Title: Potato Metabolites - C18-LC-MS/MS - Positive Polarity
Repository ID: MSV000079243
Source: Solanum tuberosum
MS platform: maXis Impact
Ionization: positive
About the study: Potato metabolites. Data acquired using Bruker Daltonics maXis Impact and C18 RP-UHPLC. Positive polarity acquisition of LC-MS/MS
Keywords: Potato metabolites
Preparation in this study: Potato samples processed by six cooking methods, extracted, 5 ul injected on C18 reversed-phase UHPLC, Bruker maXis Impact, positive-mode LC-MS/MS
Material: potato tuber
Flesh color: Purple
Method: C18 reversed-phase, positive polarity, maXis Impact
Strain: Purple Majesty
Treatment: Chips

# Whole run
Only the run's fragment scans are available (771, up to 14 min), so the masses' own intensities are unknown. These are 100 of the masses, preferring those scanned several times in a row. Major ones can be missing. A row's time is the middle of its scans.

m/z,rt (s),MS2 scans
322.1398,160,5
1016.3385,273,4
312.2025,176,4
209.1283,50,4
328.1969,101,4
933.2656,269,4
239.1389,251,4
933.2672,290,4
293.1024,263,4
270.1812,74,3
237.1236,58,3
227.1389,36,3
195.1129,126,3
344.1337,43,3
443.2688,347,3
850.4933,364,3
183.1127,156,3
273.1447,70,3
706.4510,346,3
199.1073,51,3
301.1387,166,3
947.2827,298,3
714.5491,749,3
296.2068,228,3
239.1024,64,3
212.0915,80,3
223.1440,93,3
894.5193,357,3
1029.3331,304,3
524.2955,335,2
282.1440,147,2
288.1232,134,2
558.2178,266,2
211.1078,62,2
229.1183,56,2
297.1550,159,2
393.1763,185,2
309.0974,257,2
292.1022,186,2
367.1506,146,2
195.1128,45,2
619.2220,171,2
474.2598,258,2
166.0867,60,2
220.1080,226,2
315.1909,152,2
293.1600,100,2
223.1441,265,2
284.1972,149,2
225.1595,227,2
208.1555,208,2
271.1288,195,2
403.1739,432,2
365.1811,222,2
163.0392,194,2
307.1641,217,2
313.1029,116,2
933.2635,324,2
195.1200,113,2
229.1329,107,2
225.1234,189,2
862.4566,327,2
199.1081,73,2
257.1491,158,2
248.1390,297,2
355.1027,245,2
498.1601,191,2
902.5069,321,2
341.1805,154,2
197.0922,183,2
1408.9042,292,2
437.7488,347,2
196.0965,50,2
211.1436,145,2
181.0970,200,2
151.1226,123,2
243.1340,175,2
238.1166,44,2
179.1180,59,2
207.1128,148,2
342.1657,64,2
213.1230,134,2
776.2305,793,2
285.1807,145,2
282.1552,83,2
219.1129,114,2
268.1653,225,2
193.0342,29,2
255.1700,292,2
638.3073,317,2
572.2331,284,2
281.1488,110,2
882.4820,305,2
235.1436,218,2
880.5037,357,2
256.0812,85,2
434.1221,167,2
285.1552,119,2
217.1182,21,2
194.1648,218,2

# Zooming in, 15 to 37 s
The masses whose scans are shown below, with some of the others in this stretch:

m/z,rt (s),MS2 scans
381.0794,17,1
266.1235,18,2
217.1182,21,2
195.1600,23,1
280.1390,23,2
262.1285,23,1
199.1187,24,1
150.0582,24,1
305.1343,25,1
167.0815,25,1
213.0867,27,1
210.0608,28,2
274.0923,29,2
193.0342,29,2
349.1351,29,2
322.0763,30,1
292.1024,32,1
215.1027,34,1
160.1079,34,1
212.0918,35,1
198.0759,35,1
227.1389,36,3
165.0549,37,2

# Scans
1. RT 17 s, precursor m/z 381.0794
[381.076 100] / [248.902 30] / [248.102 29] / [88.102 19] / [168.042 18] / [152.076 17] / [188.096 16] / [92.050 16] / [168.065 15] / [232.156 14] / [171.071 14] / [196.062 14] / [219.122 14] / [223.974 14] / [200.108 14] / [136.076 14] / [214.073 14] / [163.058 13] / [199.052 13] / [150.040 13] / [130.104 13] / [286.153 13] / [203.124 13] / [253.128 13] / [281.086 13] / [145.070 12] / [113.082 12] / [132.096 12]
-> Likely inorganic or metal-containing ion. This scan alone may not settle the call. Estimated probability 0.77.

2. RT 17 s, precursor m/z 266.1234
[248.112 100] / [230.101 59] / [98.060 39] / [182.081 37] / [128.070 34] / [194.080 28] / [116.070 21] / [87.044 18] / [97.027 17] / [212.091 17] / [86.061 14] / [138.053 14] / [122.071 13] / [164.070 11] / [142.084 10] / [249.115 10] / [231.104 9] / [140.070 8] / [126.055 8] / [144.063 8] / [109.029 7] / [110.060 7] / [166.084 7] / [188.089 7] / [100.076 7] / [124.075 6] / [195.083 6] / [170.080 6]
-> The ion is C10H20NO7+. Estimated probability 1.00. Likely class: Carboxylic acids and derivatives.
Peak formulas, by exact mass: 86.061 C4H8NO+ (loss of C6H12O6) | 87.044 C4H7O2+ (loss of C6H13NO5) | 97.027 C5H5O2+ | 98.060 C5H8NO+ (loss of C5H12O6) | 100.076 C5H10NO+ (loss of C5H10O6) | 109.029 C6H5O2+ | 110.060 C6H8NO+ | 116.070 C5H10NO2+ (loss of C5H10O5) | 122.071 C8H10O+• | 124.075 C7H10NO+ | 126.055 C6H8NO2+ | 128.070 C6H10NO2+ (loss of C4H10O5) | 140.070 C7H10NO2+ | 164.070 C9H10NO2+ | 170.080 C8H12NO3+ | 182.081 C9H12NO3+ | 194.080 C10H12NO3+ | 212.091 C10H14NO4+ (loss of 3 H2O) | 230.101 C10H16NO5+ (loss of 2 H2O) | 248.112 C10H18NO6+ (loss of H2O)

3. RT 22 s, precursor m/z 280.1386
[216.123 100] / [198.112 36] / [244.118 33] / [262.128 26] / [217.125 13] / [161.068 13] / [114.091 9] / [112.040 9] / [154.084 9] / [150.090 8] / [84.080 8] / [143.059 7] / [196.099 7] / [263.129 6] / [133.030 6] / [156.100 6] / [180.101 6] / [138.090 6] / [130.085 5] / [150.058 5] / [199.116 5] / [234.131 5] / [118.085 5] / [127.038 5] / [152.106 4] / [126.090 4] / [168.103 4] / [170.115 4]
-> Likely formula C11H21NO7 ([M+H]+, ion C11H22NO7+). Estimated probability 0.98. Likely class: Carboxylic acids and derivatives.
Candidates for C11H21NO7 [M+H]+, with the chance of each: 0.22 CC(C)C(NCC(=O)C(O)C(O)C(O)CO)C(=O)O | 0.20 N-(1-Deoxy-1-fructosyl)valine, CC(C)C(NCC1(O)OC(CO)C(O)C1O)C(=O)O | 0.19 N-(1-deoxy-fructopyranos-1-yl)-valine betaine, CC(C)C(NCC1(O)OCC(O)C(O)C1O)C(=O)O | 0.08 CC(C)C(NC(C=O)C(O)C(O)C(O)CO)C(=O)O | 0.31 something else
Peak formulas, by exact mass: 84.080 C5H10N+ (loss of C6H12O7) | 112.040 C5H6NO2+ | 114.091 C6H12NO+ (loss of C5H10O6) | 118.085 C5H12NO2+ (loss of C6H10O5) | 126.090 C7H12NO+ (loss of C4H10O6) | 127.038 C6H7O3+ | 130.085 C6H12NO2+ (loss of C5H10O5) | 152.106 C9H14NO+ | 180.101 C10H14NO2+ | 198.112 C10H16NO3+ | 216.123 C10H18NO4+ (loss of CH2O2 + H2O) | 244.118 C11H18NO5+ (loss of 2 H2O) | 262.128 C11H20NO6+ (loss of H2O)

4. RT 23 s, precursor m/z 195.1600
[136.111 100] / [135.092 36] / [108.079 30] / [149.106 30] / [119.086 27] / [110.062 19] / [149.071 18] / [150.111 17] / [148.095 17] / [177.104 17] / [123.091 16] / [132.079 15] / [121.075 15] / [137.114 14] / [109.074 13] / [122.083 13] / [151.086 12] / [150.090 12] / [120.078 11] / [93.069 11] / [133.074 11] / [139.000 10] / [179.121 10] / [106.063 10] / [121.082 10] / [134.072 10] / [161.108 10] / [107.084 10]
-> The ion is C10H19N4+. Much of the strong signal is not assigned to this ion.

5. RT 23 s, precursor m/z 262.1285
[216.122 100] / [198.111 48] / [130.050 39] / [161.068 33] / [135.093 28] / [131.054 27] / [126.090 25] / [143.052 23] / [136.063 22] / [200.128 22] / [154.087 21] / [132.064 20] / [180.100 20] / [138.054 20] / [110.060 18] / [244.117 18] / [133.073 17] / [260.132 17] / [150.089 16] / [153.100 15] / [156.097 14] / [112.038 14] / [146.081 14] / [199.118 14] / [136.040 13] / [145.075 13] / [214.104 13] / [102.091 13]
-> Comes out with scan 3, and the two masses fit one molecule, C11H21NO7, as [M+H]+ there and [M+H-H2O]+ here. So this ion is probably C11H20NO6+.
Peak formulas, by exact mass: 102.091 C5H12NO+ (loss of C6H8O5) | 110.060 C6H8NO+ (loss of C5H12O5) | 112.038 C5H6NO2+ (loss of C6H14O4) | 130.050 C5H8NO3+ (loss of C6H12O3) | 132.064 C5H10NO3+ (loss of C6H10O3) | 136.040 C7H6NO2+ | 138.054 C7H8NO2+ | 146.081 C6H12NO3+ (loss of C5H8O3) | 154.087 C8H12NO2+ (loss of C3H8O4) | 198.111 C10H16NO3+ (loss of CH2O2 + H2O) | 200.128 C10H18NO3+ (loss of CH2O3) | 216.122 C10H18NO4+ (loss of CH2O2) | 244.117 C11H18NO5+ (loss of H2O)

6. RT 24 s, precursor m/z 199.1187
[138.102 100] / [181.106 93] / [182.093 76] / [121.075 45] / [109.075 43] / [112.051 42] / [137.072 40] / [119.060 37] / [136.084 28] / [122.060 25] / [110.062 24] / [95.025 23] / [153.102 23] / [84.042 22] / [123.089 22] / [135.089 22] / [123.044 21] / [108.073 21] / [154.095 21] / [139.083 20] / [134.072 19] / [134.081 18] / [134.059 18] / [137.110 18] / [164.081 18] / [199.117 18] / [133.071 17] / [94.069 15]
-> Likely formula C8H14N4O2 ([M+H]+, ion C8H15N4O2+). Estimated probability 0.82.
Peak formulas, by exact mass: 95.025 C4H3N2O+ (loss of C4H12N2O) | 112.051 C4H6N3O+ (loss of C4H9NO) | 119.060 C7H7N2+ | 121.075 C7H9N2+ (loss of CH6N2O2) | 122.060 C7H8NO+ (loss of CH7N3O) | 134.072 C7H8N3+ | 137.072 C7H9N2O+ (loss of CH6N2O) | 138.102 C7H12N3+ (loss of CH3NO2) | 164.081 C8H10N3O+ (loss of H2O + NH3) | 182.093 C8H12N3O2+ (loss of NH3) | 199.117 C8H15N4O2+ precursor

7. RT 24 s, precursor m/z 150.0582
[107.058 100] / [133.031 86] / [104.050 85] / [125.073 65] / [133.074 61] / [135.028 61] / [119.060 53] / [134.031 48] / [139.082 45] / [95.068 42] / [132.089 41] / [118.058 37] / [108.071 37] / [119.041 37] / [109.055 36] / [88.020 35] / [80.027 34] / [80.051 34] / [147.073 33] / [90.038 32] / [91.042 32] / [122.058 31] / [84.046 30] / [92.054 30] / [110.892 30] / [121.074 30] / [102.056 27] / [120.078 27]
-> Ion formula probably C5H12NO2S+. Much of the strong signal is not assigned to this ion.

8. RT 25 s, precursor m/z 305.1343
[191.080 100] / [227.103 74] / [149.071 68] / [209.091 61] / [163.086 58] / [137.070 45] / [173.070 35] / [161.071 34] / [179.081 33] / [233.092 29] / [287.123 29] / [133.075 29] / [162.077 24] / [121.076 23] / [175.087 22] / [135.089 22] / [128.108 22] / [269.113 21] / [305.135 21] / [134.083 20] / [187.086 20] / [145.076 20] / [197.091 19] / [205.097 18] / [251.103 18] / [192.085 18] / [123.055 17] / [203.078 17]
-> Tentative: Deoxyfructosazine (C12H20N2O7, [M+H]+), OCC(O)C(O)Cc1cnc(C(O)C(O)C(O)CO)cn1, or a close isomer. Compound class: Diazines.
Peak formulas, by exact mass: 121.076 C7H9N2+ (loss of C5H12O7) | 123.055 C6H7N2O+ (loss of C6H14O6) | 133.075 C8H9N2+ | 134.083 C8H10N2+• | 137.070 C7H9N2O+ (loss of C5H12O6) | 145.076 C9H9N2+ | 149.071 C8H9N2O+ | 161.071 C9H9N2O+ | 162.077 C6H12NO4+ (loss of C6H9NO3) | 163.086 C9H11N2O+ | 173.070 C10H9N2O+ | 175.087 C10H11N2O+ | 179.081 C9H11N2O2+ | 187.086 C11H11N2O+ | 191.080 C10H11N2O2+ | 209.091 C10H13N2O3+ | 227.103 C10H15N2O4+ (loss of C2H6O3) | 233.092 C12H13N2O3+ | 269.113 C12H17N2O5+ (loss of 2 H2O) | 287.123 C12H19N2O6+ (loss of H2O) | 305.135 C12H21N2O7+ precursor

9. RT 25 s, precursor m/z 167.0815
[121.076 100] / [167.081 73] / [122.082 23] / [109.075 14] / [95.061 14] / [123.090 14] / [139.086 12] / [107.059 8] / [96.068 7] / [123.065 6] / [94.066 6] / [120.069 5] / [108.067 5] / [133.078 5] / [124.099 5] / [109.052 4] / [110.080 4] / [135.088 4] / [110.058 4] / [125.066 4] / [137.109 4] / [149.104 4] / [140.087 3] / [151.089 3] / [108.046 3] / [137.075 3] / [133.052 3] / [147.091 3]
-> Likely formula C8H10N2O2 ([M+H]+, ion C8H11N2O2+). Estimated probability 0.83.
Peak formulas, by exact mass: 95.061 C5H7N2+ (loss of C3H4O2) | 107.059 C6H7N2+ (loss of C2H4O2) | 109.075 C6H9N2+ (loss of C2H2O2) | 121.076 C7H9N2+ (loss of CH2O2) | 139.086 C7H11N2O+ (loss of CO) | 167.081 C8H11N2O2+ precursor

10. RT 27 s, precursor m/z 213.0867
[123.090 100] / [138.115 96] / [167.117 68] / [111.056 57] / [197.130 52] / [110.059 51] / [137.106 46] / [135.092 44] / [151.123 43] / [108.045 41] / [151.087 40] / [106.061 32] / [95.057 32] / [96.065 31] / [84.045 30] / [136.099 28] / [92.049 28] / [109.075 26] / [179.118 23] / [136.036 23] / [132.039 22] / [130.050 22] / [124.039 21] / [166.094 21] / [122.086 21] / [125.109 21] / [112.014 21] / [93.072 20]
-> Ion formula probably C9H13N2O4+.

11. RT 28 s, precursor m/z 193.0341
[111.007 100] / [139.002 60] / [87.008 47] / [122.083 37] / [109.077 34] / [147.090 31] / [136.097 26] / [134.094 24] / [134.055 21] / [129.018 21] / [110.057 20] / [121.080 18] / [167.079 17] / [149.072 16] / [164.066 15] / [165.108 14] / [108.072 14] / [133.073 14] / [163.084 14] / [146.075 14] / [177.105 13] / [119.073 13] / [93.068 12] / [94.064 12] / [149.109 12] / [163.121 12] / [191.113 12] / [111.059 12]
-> Tentatively Citric acid, O=C(O)CC(O)(CC(=O)O)C(=O)O (C6H8O7, [M+H]+). Much of the strong signal is not assigned to this ion.

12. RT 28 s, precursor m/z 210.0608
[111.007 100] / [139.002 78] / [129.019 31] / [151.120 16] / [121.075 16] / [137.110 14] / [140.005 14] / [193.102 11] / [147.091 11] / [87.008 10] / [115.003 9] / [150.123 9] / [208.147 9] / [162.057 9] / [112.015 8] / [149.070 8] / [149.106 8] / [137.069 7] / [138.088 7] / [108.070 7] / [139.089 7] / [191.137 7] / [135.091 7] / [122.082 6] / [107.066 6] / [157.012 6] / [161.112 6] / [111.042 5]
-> The ion is C6H12NO7+. Estimated probability 0.99. Likely class: Carboxylic acids and derivatives.
Peak formulas, by exact mass: 87.008 C3H3O3+ (loss of C3H9NO4) | 111.007 C5H3O3+ | 115.003 C4H3O4+ | 122.082 C4H12NO3+ (loss of C2O4) | 129.019 C5H5O4+ | 157.012 C6H5O5+ (loss of 2 H2O + NH3)

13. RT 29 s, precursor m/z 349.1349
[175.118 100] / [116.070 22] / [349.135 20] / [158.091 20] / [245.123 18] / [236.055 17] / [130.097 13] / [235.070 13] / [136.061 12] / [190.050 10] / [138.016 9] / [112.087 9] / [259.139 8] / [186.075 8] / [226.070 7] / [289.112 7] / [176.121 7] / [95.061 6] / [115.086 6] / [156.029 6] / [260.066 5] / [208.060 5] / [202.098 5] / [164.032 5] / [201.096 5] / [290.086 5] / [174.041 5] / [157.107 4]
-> Likely formula C12H20N4O8 ([M+H]+, ion C12H21N4O8+). Estimated probability 0.91. Likely class: Carboxylic acids and derivatives.
Candidates for C12H20N4O8 [M+H]+, with the chance of each: 0.26 N=C(N)NCCCC(NC(=O)C(O)(CC(=O)O)CC(=O)O)C(=O)O | 0.06 N2-(2-Carboxymethyl-2-hydroxysuccinoyl)arginine, COC(=O)C(O)(CC(=O)O)C(=O)NC(CCCNC(=N)N)C(=O)O | 0.68 something else
Peak formulas, by exact mass: 95.061 C5H7N2+ | 112.087 C5H10N3+ | 115.086 C5H11N2O+ | 116.070 C5H10NO2+ | 130.097 C5H12N3O+ | 136.061 C4H10NO4+ | 156.029 C6H6NO4+ (loss of C6H15N3O4) | 175.118 C6H15N4O2+ (loss of C6H6O6) | 186.075 C8H12NO4+ (loss of C4H9N3O4) | 190.050 C10H8NO3+ | 202.098 C11H12N3O+ | 208.060 C10H10NO4+ | 235.070 C11H11N2O4+ | 236.055 C11H10NO5+ | 245.123 C9H17N4O4+ (loss of C3H4O4) | 259.139 C10H19N4O4+ (loss of C2H2O4) | 260.066 C12H10N3O4+ | 349.135 C12H21N4O8+ precursor

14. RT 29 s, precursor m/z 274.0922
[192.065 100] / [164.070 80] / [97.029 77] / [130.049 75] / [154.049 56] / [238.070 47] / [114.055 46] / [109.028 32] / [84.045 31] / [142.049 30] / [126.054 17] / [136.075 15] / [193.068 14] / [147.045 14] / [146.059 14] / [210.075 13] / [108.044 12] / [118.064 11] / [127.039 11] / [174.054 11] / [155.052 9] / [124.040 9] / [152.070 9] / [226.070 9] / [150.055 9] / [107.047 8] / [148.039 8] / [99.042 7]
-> The ion is C11H16NO7+. Estimated probability 0.99. Likely class: Carboxylic acids and derivatives.
Peak formulas, by exact mass: 84.045 C4H6NO+ (loss of C7H10O6) | 97.029 C5H5O2+ (loss of C6H11NO5) | 108.044 C6H6NO+ (loss of C5H10O6) | 109.028 C6H5O2+ (loss of C5H11NO5) | 114.055 C5H8NO2+ (loss of C6H8O5) | 118.064 C8H8N+ (loss of C3H8O7) | 124.040 C6H6NO2+ (loss of C5H10O5) | 126.054 C6H8NO2+ (loss of C5H8O5) | 127.039 C6H7O3+ (loss of C5H9NO4) | 130.049 C5H8NO3+ (loss of C6H8O4) | 136.075 C8H10NO+ (loss of C3H6O6) | 142.049 C6H8NO3+ (loss of C5H8O4) | 146.059 C9H8NO+ | 147.045 C9H7O2+ | 148.039 C8H6NO2+ | 150.055 C8H8NO2+ (loss of C3H8O5) | 152.070 C8H10NO2+ (loss of C3H6O5) | 154.049 C7H8NO3+ (loss of C4H8O4) | 164.070 C9H10NO2+ (loss of C2H6O5) | 174.054 C10H8NO2+ | 192.065 C10H10NO3+ | 210.075 C10H12NO4+ (loss of CH2O2 + H2O) | 226.070 C10H12NO5+ (loss of CH4O2) | 238.070 C11H12NO5+ (loss of 2 H2O)

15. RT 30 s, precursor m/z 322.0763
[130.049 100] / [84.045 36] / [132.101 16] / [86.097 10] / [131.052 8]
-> Likely formula C11H15NO10 ([M+H]+, ion C11H16NO10+). Estimated probability 0.97. Likely class: Carboxylic acids and derivatives.
Candidates for C11H15NO10 [M+H]+, with the chance of each: 0.35 O=C(O)CCC(NC(=O)CC(O)(CC(=O)O)C(=O)O)C(=O)O | 0.11 O=C(O)CCC(NC(=O)C(O)(CC(=O)O)CC(=O)O)C(=O)O | 0.09 NC(CCC(=O)OC(=O)CC(O)(CC(=O)O)C(=O)O)C(=O)O | 0.08 NC(CCC(=O)OC(CC(=O)O)(CC(=O)O)C(=O)O)C(=O)O | 0.07 NC(CCC(=O)OC(C(=O)O)C(CC(=O)O)C(=O)O)C(=O)O | 0.30 something else
Peak formulas, by exact mass: 84.045 C4H6NO+ | 86.097 C5H12N+ | 130.049 C5H8NO3+ (loss of C6H8O7)

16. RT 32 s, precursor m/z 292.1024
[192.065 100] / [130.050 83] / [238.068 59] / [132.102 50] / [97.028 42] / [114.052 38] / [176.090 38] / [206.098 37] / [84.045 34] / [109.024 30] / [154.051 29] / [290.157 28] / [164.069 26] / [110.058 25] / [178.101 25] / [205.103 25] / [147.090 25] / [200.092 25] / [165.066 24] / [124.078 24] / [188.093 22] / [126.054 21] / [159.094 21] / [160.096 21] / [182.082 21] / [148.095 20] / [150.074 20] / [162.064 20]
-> The ion is C11H18NO8+. Estimated probability 0.92.
Peak formulas, by exact mass: 84.045 C4H6NO+ | 97.028 C5H5O2+ (loss of C6H13NO6) | 126.054 C6H8NO2+ (loss of C5H10O6) | 130.050 C5H8NO3+ (loss of C6H10O5) | 132.102 C6H14NO2+ (loss of C5H4O6) | 154.051 C7H8NO3+ (loss of C4H10O5) | 160.096 C7H14NO3+ (loss of C4H4O5) | 176.090 C7H14NO4+ (loss of C4H4O4) | 182.082 C9H12NO3+ (loss of C2H6O5) | 192.065 C10H10NO3+ | 200.092 C9H14NO4+ (loss of C2H4O4)

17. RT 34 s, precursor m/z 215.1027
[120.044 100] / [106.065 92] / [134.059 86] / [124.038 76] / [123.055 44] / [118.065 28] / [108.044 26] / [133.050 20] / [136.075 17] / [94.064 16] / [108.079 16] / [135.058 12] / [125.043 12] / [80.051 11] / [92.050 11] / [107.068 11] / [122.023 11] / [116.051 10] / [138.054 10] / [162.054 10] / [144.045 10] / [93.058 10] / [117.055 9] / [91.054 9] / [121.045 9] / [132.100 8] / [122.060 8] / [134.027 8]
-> Likely formula C9H14N2O4 ([M+H]+, ion C9H15N2O4+). Estimated probability 0.98.
Peak formulas, by exact mass: 91.054 C7H7+ (loss of C2H8N2O4) | 92.050 C6H6N+ (loss of C3H9NO4) | 94.064 C6H8N+ (loss of C3H7NO4) | 106.065 C7H8N+ (loss of C2H7NO4) | 108.044 C6H6NO+ (loss of C3H9NO3) | 116.051 C8H6N+ | 117.055 C5H9O3+ (loss of C4H6N2O) | 118.065 C8H8N+ | 120.044 C7H6NO+ | 122.023 C6H4NO2+ | 122.060 C7H8NO+ (loss of C2H7NO3) | 123.055 C6H7N2O+ (loss of C3H8O3) | 124.038 C6H6NO2+ (loss of C3H9NO2) | 133.050 C5H9O4+ (loss of C4H6N2) | 134.059 C8H8NO+ | 136.075 C8H10NO+ (loss of CH5NO3) | 138.054 C7H8NO2+ (loss of C2H7NO2) | 144.045 C9H6NO+ | 162.054 C9H8NO2+ (loss of 2 H2O + NH3)

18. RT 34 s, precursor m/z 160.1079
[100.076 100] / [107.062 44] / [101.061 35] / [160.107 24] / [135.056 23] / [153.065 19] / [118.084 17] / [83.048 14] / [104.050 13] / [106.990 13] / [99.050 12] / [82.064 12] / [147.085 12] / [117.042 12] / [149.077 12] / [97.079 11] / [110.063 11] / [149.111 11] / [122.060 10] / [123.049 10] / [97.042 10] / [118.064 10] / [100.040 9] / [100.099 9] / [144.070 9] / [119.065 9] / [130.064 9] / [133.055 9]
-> Ion formula probably C6H14N3O2+. Much of the strong signal is not assigned to this ion.

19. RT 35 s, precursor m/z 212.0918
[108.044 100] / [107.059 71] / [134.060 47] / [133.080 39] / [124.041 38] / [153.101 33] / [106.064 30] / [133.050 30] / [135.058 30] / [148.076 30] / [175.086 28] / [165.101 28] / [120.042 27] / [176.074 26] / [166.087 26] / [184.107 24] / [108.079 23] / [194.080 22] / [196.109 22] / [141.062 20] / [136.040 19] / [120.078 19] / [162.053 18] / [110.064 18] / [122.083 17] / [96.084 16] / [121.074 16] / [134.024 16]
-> Likely formula C10H13NO4 ([M+H]+, ion C10H14NO4+).

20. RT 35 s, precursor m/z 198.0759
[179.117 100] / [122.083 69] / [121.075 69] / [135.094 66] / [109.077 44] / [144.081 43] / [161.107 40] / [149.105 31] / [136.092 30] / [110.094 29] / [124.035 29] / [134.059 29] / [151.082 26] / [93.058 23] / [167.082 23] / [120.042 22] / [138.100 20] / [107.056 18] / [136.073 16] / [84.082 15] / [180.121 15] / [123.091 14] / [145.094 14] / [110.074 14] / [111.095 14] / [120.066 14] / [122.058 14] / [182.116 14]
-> The ion is C9H12NO4+. This scan alone may not settle the call. Much of the strong signal is not assigned to this ion.

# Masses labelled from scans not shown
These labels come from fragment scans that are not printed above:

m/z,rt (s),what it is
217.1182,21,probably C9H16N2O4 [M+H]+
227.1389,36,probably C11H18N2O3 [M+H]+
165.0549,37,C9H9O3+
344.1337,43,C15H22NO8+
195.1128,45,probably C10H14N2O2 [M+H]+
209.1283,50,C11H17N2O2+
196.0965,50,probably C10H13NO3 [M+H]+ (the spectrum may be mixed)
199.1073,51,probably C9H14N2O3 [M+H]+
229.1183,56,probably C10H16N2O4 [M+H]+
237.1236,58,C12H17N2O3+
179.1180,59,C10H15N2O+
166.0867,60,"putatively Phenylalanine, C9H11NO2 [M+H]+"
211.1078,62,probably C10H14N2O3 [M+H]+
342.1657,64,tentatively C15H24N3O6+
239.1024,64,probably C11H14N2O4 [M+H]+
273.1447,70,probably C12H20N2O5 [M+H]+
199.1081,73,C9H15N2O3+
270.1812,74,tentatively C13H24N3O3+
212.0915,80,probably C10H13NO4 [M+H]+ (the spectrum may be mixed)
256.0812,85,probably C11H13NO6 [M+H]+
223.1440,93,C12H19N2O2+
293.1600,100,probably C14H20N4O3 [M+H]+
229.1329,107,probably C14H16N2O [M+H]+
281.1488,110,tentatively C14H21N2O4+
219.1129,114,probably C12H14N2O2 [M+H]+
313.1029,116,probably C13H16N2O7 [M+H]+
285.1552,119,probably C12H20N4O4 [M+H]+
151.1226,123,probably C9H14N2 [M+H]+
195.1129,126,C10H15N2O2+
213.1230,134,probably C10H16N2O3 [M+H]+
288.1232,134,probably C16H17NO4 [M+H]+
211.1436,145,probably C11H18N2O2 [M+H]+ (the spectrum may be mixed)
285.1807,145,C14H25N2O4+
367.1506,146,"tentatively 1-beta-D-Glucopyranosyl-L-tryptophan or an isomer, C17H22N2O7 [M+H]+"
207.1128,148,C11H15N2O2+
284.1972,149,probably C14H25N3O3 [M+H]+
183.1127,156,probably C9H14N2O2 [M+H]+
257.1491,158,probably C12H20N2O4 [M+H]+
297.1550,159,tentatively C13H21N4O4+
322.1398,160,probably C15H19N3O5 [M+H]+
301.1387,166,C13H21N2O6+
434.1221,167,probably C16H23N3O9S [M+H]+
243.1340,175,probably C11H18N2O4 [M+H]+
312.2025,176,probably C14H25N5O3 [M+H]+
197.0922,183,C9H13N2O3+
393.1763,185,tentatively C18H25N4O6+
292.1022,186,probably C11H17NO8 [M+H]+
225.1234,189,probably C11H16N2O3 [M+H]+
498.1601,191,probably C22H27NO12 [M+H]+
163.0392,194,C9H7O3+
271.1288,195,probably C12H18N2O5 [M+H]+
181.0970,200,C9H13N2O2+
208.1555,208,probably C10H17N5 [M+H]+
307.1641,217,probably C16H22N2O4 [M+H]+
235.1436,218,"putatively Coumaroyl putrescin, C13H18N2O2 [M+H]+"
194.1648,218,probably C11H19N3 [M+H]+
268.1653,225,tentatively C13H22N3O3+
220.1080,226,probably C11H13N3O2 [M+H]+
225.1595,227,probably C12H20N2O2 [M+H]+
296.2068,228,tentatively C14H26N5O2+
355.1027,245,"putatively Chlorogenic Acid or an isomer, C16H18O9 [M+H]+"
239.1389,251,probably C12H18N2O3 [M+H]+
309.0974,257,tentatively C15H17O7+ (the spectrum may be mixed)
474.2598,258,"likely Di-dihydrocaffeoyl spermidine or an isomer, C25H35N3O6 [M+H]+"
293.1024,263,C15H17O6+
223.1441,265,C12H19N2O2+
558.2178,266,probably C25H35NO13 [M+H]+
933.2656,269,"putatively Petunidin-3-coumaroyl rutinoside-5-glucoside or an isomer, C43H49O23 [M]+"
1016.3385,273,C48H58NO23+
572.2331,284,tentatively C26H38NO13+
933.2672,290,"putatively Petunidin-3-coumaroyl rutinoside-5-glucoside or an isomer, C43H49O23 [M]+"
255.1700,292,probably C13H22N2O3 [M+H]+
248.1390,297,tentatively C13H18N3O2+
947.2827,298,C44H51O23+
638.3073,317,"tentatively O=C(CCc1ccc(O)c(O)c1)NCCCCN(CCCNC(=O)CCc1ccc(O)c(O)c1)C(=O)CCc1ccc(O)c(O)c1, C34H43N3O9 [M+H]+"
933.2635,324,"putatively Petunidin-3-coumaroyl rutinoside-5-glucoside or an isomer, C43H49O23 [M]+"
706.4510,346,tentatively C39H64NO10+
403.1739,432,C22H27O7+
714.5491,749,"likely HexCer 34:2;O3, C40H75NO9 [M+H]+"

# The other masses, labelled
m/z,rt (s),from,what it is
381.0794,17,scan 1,probably an inorganic or metal-containing ion
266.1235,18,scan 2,C10H20NO7+
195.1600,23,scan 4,probably C10H19N4+ (the spectrum may be mixed)
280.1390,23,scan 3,probably C11H21NO7 [M+H]+
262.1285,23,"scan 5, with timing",probably [M+H-H2O]+ of the molecule that gives 280.1390 (C11H21NO7)
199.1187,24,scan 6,probably C8H14N4O2 [M+H]+
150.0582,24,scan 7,tentatively C5H12NO2S+ (the spectrum may be mixed)
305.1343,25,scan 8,"tentatively Deoxyfructosazine or an isomer, C12H20N2O7 [M+H]+"
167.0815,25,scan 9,probably C8H10N2O2 [M+H]+
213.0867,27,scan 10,tentatively C9H13N2O4+
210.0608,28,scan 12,C6H12NO7+
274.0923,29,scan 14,C11H16NO7+
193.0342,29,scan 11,"tentatively Citric acid, C6H8O7 [M+H]+ (the spectrum may be mixed)"
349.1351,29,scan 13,probably C12H20N4O8 [M+H]+
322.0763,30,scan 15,probably C11H15NO10 [M+H]+
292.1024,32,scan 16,C11H18NO8+
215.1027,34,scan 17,probably C9H14N2O4 [M+H]+
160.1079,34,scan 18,tentatively C6H14N3O2+ (the spectrum may be mixed)
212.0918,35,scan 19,probably C10H13NO4 [M+H]+
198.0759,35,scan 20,probably C9H12NO4+ (the spectrum may be mixed)
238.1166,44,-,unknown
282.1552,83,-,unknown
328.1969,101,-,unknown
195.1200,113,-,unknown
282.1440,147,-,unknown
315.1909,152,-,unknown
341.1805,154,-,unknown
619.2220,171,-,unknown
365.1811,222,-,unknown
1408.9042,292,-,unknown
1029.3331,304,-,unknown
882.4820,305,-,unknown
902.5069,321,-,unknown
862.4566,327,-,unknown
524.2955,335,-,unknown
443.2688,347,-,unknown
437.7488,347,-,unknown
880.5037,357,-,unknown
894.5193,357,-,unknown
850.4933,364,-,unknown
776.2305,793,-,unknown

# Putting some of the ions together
- At 23 s, 2 masses probably come from one molecule, C11H21NO7: 280.1390 [M+H]+ and 262.1285 [M+H-H2O]+.